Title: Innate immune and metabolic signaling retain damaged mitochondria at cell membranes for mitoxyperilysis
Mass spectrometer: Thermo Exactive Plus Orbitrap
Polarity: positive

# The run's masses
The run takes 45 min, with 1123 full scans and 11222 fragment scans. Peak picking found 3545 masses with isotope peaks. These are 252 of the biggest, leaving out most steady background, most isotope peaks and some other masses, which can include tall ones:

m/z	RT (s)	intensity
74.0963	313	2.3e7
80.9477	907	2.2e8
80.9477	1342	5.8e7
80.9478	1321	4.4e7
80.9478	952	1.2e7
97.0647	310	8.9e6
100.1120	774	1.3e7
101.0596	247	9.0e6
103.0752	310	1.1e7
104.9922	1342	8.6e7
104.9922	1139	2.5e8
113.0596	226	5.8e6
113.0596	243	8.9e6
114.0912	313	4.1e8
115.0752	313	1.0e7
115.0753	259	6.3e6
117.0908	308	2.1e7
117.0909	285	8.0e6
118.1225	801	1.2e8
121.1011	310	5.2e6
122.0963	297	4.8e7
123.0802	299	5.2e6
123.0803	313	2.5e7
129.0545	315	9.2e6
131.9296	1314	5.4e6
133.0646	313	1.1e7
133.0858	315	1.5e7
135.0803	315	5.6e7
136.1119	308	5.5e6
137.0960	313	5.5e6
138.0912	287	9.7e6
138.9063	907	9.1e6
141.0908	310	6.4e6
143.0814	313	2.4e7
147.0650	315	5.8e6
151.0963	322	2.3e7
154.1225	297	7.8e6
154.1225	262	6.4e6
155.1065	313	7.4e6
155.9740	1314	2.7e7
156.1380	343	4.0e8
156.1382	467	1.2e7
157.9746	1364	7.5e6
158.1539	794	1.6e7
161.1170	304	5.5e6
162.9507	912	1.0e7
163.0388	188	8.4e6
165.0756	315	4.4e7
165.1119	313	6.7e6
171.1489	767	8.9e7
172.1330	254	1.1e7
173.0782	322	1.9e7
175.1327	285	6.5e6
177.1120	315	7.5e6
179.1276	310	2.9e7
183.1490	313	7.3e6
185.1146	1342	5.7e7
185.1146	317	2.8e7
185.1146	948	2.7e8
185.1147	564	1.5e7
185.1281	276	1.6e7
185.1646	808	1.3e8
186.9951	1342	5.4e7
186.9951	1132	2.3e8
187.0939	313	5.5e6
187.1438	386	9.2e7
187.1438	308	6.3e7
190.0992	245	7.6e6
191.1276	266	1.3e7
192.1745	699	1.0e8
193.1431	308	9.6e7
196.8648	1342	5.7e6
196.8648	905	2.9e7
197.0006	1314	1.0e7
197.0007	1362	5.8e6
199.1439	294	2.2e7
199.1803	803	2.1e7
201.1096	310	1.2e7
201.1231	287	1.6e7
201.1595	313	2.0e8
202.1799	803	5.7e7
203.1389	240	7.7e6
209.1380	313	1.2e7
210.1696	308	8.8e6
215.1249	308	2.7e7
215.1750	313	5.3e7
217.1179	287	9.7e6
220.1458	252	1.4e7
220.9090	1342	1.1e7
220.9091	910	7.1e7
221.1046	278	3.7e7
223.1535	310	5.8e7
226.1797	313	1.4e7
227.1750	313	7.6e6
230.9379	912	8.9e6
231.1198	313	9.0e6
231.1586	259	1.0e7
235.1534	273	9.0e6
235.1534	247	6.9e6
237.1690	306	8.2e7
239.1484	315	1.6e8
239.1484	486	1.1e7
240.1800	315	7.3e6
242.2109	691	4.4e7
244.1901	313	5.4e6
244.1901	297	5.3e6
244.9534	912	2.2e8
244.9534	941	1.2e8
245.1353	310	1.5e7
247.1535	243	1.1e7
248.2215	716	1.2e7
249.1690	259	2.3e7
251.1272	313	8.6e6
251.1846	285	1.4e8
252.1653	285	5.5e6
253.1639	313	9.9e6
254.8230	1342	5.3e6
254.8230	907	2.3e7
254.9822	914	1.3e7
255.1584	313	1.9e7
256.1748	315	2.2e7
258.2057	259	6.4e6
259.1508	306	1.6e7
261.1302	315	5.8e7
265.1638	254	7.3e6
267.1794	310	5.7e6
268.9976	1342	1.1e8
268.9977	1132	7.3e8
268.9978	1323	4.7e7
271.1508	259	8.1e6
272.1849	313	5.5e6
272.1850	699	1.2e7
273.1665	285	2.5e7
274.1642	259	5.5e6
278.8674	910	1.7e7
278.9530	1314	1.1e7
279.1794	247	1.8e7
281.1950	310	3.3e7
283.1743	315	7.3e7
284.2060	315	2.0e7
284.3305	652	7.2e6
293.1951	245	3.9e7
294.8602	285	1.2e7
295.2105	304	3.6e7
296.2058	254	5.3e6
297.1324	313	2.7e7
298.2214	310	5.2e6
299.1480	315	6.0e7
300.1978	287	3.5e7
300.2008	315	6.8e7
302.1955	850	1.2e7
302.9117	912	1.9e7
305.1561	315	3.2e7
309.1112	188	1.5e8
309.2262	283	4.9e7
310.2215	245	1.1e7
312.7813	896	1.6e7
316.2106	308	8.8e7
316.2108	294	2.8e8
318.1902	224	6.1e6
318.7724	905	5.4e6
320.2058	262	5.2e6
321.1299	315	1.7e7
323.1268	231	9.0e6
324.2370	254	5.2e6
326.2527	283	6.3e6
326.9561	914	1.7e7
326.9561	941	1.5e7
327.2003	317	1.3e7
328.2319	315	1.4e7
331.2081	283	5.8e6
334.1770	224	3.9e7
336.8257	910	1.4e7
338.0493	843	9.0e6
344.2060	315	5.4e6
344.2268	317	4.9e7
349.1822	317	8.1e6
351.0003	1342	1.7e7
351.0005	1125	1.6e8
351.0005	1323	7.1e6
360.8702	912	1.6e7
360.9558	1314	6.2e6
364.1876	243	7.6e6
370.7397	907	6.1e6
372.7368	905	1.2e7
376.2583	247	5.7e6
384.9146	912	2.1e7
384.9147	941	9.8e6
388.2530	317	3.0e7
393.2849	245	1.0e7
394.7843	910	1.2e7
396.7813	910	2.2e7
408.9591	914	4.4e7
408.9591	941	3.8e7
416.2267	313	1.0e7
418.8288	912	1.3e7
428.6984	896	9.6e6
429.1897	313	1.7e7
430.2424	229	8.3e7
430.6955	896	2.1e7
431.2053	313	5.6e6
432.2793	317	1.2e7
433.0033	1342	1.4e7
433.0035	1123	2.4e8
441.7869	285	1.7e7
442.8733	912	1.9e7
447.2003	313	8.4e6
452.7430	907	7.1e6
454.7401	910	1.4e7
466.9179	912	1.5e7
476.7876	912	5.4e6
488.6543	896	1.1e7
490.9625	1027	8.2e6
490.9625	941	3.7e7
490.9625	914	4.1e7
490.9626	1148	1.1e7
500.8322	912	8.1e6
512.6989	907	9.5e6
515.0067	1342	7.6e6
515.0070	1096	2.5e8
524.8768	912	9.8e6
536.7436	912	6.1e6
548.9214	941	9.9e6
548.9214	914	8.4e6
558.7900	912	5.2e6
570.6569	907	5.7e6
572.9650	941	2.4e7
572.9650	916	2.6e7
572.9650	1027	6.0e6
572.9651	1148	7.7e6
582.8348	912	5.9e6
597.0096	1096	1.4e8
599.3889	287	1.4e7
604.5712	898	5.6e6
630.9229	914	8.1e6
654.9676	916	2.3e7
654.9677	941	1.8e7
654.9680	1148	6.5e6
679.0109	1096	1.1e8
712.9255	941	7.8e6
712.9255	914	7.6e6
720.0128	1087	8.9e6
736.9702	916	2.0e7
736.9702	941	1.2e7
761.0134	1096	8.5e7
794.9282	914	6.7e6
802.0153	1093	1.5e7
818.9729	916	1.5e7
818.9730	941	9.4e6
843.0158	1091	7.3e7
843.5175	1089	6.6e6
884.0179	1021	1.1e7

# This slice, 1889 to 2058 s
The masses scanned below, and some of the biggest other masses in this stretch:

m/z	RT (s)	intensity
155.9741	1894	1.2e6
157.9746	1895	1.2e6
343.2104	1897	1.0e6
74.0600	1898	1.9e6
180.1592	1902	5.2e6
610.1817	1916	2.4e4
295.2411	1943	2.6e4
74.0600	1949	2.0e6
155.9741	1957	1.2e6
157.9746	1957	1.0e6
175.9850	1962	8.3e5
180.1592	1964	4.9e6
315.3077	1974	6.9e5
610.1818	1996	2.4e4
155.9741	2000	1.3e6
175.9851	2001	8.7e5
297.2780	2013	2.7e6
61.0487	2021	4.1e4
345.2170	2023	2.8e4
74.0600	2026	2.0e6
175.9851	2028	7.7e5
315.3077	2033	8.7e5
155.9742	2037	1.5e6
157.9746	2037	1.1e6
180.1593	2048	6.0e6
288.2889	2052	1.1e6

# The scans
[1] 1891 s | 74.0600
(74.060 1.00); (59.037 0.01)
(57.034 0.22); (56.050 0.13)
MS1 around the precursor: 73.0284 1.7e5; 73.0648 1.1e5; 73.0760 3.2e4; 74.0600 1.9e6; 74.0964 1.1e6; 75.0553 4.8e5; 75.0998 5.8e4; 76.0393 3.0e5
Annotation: Precursor loses NH3 to 57.034, H2O to 56.050. Assigned product ions: 57.034 C3H5O+, 56.050 C3H6N+. C3H8NO+; most likely C3H7NO as [M+H]+. No structure assigned.
Structure candidates for C3H7NO [M+H]+, most likely first: Propanamide, CCC(N)=O (37%) | Aminoacetone, CC(=O)CN (20%) | none of these (43%)

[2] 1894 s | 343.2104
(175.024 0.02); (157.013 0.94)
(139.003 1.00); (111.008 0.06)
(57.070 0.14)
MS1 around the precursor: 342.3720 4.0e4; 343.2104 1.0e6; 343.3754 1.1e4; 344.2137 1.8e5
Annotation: [M+H]+ of C18H30O6; a weak lead is tributyl (Z)-prop-1-ene-1,2,3-tricarboxylate, CCCCOC(=O)C=C(CC(=O)OCCCC)C(=O)OCCCC or something close to it.

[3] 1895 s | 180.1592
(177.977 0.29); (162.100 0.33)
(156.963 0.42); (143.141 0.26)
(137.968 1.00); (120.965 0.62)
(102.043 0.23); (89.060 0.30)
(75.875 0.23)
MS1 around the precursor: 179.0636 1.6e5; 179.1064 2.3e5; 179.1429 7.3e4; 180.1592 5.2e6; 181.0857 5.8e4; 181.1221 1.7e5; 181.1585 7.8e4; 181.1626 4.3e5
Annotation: Likely inorganic or metal-containing ion.

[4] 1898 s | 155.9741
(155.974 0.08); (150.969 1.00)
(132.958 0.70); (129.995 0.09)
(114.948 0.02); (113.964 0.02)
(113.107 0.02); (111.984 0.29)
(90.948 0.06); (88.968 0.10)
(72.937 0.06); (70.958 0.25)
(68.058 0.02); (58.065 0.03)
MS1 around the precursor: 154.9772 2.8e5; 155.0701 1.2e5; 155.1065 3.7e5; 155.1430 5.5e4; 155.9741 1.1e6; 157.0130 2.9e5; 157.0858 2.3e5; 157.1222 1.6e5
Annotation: Likely inorganic or metal-containing ion.

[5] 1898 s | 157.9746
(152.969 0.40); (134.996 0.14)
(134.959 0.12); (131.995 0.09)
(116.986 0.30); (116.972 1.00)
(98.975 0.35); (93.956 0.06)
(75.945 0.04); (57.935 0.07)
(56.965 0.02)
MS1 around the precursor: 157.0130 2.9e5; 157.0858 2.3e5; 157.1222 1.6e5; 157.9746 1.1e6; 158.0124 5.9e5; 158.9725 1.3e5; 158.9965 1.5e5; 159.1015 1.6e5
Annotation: Likely inorganic or metal-containing ion.

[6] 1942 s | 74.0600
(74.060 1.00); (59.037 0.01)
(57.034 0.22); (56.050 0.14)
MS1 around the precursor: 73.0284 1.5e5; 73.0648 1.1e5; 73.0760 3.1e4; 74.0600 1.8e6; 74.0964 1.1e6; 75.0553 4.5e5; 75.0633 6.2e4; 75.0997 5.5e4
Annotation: Precursor loses NH3 to 57.034, H2O to 56.050. C3H8NO+; most likely C3H7NO as [M+H]+. No structure assigned.
Structure candidates for C3H7NO [M+H]+, most likely first: Propanamide, CCC(N)=O (37%) | Aminoacetone, CC(=O)CN (20%) | none of these (43%)

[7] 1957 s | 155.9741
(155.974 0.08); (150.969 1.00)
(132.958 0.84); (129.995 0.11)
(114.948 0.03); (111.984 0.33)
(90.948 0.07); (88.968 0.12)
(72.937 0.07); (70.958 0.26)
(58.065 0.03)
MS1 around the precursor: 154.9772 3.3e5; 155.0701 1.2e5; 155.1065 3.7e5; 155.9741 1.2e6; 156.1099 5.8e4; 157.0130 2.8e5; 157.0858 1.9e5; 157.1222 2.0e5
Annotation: Likely inorganic or metal-containing ion.

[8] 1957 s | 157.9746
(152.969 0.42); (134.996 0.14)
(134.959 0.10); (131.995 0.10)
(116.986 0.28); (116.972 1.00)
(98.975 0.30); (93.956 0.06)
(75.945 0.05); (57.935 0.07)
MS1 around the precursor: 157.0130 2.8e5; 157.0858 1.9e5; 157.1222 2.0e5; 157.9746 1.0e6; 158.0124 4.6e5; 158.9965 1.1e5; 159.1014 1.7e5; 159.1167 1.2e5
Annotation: Likely inorganic or metal-containing ion.

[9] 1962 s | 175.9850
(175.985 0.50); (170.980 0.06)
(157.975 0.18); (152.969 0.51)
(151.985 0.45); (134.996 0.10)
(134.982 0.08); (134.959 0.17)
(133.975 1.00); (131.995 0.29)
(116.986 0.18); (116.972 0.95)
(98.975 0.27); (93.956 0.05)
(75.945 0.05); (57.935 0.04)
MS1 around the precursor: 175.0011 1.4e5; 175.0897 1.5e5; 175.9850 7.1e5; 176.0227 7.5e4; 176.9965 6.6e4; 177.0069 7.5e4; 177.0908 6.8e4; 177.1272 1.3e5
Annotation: Likely inorganic or metal-containing ion.

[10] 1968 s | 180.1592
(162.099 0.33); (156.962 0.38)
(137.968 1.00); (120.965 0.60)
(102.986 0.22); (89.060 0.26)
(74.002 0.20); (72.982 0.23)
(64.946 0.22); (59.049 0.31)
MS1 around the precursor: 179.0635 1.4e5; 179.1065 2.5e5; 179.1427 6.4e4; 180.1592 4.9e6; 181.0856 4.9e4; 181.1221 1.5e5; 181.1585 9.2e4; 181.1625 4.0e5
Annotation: Likely inorganic or metal-containing ion.

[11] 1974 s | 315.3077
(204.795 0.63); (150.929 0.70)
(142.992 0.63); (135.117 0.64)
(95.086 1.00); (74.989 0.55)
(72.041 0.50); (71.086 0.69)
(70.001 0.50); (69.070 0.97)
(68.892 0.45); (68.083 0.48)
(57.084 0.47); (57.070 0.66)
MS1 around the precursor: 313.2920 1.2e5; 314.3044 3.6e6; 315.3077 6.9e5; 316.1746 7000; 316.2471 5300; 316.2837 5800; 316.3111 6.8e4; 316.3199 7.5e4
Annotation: Ion formula C19H40NO2+; adduct and structure open. What was isolated is the M+1 isotope of that ion.

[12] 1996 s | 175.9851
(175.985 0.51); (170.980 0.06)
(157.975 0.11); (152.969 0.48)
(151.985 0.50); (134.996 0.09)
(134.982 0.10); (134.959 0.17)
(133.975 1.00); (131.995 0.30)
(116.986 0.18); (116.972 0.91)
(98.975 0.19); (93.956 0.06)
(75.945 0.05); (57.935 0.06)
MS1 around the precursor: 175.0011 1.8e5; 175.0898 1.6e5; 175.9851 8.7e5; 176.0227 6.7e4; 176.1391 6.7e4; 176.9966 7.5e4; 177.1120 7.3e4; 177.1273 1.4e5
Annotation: Likely inorganic or metal-containing ion.

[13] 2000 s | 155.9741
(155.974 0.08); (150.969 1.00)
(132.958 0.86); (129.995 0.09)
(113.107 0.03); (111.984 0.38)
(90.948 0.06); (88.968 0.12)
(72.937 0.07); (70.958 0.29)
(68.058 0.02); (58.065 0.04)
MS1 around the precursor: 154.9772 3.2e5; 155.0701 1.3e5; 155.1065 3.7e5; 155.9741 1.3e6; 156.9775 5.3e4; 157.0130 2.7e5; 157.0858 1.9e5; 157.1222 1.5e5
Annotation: Likely inorganic or metal-containing ion.

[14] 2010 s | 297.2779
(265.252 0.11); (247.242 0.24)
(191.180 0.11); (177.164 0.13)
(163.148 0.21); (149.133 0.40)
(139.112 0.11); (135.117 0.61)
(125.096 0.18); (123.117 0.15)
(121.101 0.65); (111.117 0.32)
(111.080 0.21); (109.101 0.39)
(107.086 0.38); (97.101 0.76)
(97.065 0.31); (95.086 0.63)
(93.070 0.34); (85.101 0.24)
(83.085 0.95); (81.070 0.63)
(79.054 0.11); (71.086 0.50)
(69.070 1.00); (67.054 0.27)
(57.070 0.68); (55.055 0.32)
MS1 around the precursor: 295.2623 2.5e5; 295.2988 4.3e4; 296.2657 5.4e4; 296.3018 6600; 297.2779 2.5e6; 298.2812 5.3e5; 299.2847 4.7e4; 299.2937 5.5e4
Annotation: Precursor loses CH4O to 265.252. Tentatively the lipid FA 18:1 methyl ester (C19H36O2, [M+H]+).

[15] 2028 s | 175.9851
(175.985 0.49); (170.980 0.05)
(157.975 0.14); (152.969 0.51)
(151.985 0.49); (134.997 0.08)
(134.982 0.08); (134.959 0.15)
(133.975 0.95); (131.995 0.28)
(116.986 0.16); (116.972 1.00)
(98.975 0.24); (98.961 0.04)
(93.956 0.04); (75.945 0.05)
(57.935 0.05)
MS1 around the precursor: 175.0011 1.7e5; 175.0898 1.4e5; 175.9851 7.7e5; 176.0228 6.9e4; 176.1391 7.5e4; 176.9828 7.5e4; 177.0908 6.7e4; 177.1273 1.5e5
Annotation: Likely inorganic or metal-containing ion.

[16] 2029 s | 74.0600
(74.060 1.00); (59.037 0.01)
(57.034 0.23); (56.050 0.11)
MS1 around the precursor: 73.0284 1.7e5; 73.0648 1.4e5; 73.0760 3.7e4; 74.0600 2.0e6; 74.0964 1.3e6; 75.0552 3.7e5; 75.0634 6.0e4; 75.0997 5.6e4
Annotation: Precursor loses NH3 to 57.034, H2O to 56.050. C3H8NO+; most likely C3H7NO as [M+H]+. No structure assigned.
Structure candidates for C3H7NO [M+H]+, most likely first: Propanamide, CCC(N)=O (37%) | Aminoacetone, CC(=O)CN (20%) | none of these (43%)

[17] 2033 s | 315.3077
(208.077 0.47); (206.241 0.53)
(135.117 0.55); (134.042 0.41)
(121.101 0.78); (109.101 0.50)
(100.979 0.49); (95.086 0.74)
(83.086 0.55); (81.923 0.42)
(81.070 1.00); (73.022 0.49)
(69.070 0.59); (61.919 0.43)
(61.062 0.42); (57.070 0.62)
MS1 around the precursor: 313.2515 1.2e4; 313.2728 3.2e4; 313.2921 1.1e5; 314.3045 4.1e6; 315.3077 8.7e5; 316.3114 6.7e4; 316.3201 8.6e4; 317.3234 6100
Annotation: Tentatively the lipid FA 18:1 methyl ester (C19H36O2, [M+NH4]+). What was isolated is the M+1 isotope of that ion.

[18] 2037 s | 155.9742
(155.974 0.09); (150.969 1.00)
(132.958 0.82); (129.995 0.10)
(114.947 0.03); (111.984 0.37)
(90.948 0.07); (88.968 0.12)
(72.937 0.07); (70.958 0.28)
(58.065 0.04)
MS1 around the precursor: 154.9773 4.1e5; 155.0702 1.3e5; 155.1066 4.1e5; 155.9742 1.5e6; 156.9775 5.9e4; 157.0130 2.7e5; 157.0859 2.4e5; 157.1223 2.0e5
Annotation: Likely inorganic or metal-containing ion.

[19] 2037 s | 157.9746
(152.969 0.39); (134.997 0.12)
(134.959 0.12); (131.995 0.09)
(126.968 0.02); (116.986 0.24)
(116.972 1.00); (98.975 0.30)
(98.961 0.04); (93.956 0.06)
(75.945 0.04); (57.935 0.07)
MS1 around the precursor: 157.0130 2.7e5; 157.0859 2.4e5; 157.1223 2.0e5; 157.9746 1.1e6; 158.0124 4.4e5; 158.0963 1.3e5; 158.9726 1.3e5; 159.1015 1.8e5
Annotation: Likely inorganic or metal-containing ion.

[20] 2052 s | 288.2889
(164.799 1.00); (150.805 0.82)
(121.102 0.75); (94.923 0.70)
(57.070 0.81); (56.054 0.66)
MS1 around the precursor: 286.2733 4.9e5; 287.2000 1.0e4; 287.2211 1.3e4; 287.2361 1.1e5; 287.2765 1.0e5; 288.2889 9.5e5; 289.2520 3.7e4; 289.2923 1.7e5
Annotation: Assigned ions: 121.102 C9H13+, 57.070 C4H9+. Ion formula probably C17H38NO2+.

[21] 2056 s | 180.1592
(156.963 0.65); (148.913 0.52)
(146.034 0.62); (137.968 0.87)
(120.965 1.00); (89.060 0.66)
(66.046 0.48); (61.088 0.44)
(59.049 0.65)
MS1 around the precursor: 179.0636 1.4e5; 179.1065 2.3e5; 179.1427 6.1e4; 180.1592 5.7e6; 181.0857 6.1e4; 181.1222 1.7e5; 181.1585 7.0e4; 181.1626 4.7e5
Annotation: Likely inorganic or metal-containing ion. This scan alone may not settle the call.

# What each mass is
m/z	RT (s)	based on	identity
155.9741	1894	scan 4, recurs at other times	probably an inorganic or metal-containing ion (perhaps background, or a peak's tail)
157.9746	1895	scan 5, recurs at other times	probably an inorganic or metal-containing ion (perhaps background, or a peak's tail)
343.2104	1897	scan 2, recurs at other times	tentatively tributyl (Z)-prop-1-ene-1,2,3-tricarboxylate or an isomer, C18H30O6 [M+H]+, usually a lab contaminant (perhaps background, or a peak's tail)
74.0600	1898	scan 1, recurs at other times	probably C3H7NO [M+H]+ (perhaps background, or a peak's tail)
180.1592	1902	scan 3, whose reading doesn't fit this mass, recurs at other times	no label (perhaps background, or a peak's tail)
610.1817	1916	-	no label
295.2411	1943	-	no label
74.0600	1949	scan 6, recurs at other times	probably C3H7NO [M+H]+ (perhaps background, or a peak's tail)
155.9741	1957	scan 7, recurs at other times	probably an inorganic or metal-containing ion (perhaps background, or a peak's tail)
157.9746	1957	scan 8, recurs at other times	probably an inorganic or metal-containing ion (perhaps background, or a peak's tail)
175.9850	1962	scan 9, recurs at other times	probably an inorganic or metal-containing ion (perhaps background, or a peak's tail)
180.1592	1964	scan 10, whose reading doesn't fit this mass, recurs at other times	no label (perhaps background, or a peak's tail)
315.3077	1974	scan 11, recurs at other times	perhaps an isotope peak of C19H40NO2+ (perhaps background, or a peak's tail)
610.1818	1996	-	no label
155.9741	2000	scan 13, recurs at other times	probably an inorganic or metal-containing ion (perhaps background, or a peak's tail)
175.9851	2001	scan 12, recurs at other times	probably an inorganic or metal-containing ion (perhaps background, or a peak's tail)
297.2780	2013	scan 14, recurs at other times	tentatively FA 18:1 methyl ester, C19H36O2 [M+H]+ (perhaps background, or a peak's tail)
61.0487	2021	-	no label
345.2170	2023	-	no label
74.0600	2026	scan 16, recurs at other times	probably C3H7NO [M+H]+ (perhaps background, or a peak's tail)
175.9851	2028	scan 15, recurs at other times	probably an inorganic or metal-containing ion (perhaps background, or a peak's tail)
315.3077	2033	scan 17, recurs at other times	perhaps an isotope peak of C19H40NO2+ (perhaps background, or a peak's tail)
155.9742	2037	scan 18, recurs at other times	probably an inorganic or metal-containing ion (perhaps background, or a peak's tail)
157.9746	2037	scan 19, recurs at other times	probably an inorganic or metal-containing ion (perhaps background, or a peak's tail)
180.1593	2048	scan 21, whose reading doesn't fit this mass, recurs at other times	no label (perhaps background, or a peak's tail)
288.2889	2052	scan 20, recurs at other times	tentatively C17H38NO2+ (perhaps background, or a peak's tail)